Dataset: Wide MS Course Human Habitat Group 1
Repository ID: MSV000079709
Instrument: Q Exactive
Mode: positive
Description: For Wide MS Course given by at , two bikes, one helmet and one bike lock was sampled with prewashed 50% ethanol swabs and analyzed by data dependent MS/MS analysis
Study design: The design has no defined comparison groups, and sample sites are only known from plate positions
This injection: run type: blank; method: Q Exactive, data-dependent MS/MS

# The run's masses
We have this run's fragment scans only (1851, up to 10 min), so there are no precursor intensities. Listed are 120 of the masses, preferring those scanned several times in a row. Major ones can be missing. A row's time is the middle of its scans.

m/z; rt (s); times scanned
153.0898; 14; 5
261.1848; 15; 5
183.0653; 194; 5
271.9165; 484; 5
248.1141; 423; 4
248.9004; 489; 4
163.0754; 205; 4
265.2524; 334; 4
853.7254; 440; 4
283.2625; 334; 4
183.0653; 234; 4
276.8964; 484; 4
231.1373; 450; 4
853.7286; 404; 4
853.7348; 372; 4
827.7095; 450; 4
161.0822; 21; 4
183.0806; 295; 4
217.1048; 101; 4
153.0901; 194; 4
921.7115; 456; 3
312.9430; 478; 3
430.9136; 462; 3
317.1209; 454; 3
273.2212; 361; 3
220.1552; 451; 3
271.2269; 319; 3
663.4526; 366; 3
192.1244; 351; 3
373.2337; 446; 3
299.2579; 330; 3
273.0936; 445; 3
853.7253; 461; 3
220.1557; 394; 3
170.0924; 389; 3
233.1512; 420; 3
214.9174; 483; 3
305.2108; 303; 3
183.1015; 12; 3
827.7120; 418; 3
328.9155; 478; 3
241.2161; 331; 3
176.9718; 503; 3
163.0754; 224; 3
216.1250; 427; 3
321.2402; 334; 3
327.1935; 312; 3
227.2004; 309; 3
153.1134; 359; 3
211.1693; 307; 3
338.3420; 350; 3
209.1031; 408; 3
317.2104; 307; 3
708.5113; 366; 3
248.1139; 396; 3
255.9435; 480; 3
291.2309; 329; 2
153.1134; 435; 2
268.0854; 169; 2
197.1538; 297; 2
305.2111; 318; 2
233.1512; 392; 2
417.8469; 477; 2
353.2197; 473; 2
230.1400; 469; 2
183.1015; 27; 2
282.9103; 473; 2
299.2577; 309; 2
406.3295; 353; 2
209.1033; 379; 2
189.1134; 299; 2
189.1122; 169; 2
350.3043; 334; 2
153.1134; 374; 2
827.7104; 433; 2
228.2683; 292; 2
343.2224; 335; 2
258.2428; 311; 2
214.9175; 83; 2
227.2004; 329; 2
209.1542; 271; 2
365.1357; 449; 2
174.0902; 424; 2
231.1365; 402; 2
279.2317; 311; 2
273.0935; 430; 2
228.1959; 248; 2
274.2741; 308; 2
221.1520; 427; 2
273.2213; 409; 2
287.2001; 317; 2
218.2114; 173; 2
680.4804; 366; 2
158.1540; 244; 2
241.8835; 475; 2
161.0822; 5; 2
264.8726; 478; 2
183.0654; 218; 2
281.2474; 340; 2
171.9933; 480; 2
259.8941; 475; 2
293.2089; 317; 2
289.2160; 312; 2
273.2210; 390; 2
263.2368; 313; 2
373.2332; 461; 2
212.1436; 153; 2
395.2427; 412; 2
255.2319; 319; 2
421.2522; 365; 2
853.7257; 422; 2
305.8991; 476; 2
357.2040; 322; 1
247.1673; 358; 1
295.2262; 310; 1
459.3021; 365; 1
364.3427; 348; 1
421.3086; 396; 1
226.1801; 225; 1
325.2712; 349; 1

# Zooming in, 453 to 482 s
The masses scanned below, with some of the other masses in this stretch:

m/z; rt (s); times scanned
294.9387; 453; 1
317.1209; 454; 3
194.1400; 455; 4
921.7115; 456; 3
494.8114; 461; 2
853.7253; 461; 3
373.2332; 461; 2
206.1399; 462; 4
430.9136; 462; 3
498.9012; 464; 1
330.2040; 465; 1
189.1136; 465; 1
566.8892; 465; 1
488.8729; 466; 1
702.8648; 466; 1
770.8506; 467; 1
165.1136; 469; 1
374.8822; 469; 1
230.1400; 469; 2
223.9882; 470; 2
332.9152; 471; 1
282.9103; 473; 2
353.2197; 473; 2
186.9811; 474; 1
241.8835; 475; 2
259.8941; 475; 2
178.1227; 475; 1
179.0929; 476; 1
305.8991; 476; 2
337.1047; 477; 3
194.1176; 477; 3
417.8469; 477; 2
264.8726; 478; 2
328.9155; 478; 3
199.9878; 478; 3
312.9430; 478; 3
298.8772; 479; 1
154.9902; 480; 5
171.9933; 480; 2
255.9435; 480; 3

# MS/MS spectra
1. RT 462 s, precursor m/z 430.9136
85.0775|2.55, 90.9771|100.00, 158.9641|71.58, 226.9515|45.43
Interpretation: Likely salt cluster ion.

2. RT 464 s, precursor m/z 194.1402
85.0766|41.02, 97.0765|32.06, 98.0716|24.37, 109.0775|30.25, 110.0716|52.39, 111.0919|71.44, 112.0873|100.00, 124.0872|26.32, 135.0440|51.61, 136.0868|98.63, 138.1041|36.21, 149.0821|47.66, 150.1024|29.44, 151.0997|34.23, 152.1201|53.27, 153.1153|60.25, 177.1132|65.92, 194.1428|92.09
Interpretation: Mass differences fit NH3 to 177.1132, C2H7N to 149.0821. Small ions: 124.0872 C6H10N3+, 112.0873 C5H10N3+, 111.0919 C6H11N2+, 110.0716 C5H8N3+, 98.0716 C4H8N3+, 97.0765 C5H9N2+, 85.0766 C4H9N2+. Possible markers: 110.0716 (histidine immonium).

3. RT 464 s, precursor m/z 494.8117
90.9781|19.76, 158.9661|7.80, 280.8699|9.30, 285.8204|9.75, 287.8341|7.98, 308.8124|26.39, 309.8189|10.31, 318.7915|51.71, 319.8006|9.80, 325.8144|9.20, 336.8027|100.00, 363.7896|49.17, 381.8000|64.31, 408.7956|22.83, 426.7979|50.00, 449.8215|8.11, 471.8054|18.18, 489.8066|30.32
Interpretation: Likely inorganic or metal-containing ion.

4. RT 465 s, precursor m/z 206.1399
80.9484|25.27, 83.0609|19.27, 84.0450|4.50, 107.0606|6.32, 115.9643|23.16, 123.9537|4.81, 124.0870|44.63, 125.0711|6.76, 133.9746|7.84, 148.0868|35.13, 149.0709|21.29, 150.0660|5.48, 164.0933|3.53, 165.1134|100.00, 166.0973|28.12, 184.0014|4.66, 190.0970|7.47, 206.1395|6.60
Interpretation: Best ion formula, uncertain: C10H16N5+. This scan alone may not settle the call.
Peaks: 83.0609 = C4H7N2+ | 107.0606 = C6H7N2+ | 124.0870 = C6H10N3+ | 148.0868 = C8H10N3+ | 149.0709 = C6H7N5+• | 165.1134 = C8H13N4+ | 206.1395 = C10H16N5+ precursor

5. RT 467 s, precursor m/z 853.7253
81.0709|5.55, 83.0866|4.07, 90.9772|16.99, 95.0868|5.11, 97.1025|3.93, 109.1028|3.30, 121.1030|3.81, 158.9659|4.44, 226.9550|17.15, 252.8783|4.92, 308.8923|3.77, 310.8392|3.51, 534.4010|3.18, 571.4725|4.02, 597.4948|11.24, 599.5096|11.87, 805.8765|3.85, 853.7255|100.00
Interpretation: The ion is C53H98NaO6+. This scan alone may not settle the call.

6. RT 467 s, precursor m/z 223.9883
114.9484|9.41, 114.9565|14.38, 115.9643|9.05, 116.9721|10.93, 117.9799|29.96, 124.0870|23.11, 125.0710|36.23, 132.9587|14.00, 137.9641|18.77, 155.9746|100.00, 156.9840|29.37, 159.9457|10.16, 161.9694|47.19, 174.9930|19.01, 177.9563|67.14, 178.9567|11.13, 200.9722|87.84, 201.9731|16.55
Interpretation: Likely inorganic or metal-containing ion.

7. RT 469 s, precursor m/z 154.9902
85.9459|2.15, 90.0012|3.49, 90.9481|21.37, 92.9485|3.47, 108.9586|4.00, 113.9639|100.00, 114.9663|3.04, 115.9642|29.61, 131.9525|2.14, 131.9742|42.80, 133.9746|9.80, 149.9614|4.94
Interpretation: Likely inorganic or metal-containing ion.

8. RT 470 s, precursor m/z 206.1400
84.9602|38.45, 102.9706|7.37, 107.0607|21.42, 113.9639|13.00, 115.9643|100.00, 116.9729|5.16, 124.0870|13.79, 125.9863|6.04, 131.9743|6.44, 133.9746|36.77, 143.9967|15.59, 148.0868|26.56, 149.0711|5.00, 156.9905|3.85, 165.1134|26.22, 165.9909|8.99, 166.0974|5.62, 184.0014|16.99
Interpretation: Best ion formula, uncertain: C10H16N5+. This scan alone may not settle the call. Much of the strong signal is not assigned to this ion.

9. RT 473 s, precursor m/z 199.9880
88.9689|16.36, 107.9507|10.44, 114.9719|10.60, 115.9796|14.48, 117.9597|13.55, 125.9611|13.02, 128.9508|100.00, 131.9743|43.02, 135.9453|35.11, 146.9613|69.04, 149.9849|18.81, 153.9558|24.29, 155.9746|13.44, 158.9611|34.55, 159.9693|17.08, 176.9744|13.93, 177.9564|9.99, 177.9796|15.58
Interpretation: Likely inorganic or metal-containing ion.

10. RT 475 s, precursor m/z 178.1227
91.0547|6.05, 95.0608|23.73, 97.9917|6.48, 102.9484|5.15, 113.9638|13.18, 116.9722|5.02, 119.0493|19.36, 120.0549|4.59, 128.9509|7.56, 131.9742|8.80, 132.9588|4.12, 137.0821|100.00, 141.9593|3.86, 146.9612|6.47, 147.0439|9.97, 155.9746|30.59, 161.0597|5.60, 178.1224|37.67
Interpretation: Best ion formula, uncertain: C11H16NO+. This scan alone may not settle the call.

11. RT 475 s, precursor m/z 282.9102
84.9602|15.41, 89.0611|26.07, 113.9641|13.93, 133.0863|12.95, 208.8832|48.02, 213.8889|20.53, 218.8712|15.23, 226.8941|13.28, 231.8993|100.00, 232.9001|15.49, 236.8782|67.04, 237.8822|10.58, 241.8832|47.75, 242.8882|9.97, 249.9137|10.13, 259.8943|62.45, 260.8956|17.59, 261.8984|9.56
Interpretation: Likely inorganic or metal-containing ion.

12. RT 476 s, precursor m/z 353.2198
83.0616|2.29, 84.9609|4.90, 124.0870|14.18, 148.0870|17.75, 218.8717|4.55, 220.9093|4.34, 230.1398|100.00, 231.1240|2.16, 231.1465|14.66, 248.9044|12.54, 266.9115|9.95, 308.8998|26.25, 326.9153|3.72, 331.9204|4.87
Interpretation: Reads as magnesium adduct ion (MgC13H35N3O4S+).

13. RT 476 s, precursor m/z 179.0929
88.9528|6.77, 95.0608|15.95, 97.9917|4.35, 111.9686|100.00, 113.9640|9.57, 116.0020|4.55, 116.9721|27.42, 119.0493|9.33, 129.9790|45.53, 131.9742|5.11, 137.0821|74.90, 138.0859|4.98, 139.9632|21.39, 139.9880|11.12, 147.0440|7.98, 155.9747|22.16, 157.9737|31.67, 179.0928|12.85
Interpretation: Best ion formula, uncertain: C8H11N4O+. This spectrum alone may not be enough to confirm it. Much of the strong signal is not assigned to this ion.

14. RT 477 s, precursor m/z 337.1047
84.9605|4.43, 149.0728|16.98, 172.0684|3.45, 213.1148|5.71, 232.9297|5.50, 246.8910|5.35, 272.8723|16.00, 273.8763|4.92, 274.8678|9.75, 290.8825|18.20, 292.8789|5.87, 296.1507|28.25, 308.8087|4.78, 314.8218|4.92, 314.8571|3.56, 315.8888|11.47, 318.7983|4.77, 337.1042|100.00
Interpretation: Best ion formula, uncertain: C18H18NaO5+. Another ion of the same compound would help confirm this.

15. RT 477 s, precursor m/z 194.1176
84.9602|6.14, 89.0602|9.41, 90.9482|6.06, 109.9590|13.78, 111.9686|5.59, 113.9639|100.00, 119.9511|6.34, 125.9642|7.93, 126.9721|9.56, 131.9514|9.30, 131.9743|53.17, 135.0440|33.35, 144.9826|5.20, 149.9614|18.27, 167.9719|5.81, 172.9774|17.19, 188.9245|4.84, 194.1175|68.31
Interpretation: Best ion formula, uncertain: C11H16NO2+. Much of the strong signal is not assigned to this ion.

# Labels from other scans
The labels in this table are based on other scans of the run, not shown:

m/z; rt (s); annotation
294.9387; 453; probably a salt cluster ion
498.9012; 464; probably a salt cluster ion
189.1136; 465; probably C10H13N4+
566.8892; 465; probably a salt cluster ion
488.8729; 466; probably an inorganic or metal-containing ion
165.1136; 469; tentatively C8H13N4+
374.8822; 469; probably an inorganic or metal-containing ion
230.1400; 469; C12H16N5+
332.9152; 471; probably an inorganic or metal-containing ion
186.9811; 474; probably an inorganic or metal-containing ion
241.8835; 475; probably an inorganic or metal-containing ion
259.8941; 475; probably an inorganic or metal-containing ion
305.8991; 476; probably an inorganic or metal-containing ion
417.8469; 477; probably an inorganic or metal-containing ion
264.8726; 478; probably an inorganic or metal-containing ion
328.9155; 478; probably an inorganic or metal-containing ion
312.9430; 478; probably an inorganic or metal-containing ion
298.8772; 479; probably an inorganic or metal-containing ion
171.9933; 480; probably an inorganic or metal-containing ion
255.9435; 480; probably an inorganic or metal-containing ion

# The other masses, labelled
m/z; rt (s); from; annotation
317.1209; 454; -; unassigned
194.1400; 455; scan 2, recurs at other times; unassigned (perhaps background, or a peak's tail)
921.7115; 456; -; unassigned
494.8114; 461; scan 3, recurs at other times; probably an inorganic or metal-containing ion (perhaps background, or a peak's tail)
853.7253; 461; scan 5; probably C53H98NaO6+
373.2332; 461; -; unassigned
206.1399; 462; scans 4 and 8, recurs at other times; tentatively C10H16N5+ (perhaps background, or a peak's tail)
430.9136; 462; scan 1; probably a salt cluster ion
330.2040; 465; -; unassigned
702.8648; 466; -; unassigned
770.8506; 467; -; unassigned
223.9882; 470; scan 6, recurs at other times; probably an inorganic or metal-containing ion (perhaps background, or a peak's tail)
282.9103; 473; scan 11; probably an inorganic or metal-containing ion
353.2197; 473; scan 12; probably a magnesium adduct ion
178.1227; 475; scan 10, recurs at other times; tentatively C11H16NO+ (perhaps background, or a peak's tail)
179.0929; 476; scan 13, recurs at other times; tentatively C8H11N4O+ (the spectrum may be mixed) (perhaps background, or a peak's tail)
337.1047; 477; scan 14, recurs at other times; tentatively C18H18NaO5+ (perhaps background, or a peak's tail)
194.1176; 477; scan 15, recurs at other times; tentatively C11H16NO2+ (the spectrum may be mixed) (perhaps background, or a peak's tail)
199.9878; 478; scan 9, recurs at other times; probably an inorganic or metal-containing ion (perhaps background, or a peak's tail)
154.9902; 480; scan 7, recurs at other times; probably an inorganic or metal-containing ion (perhaps background, or a peak's tail)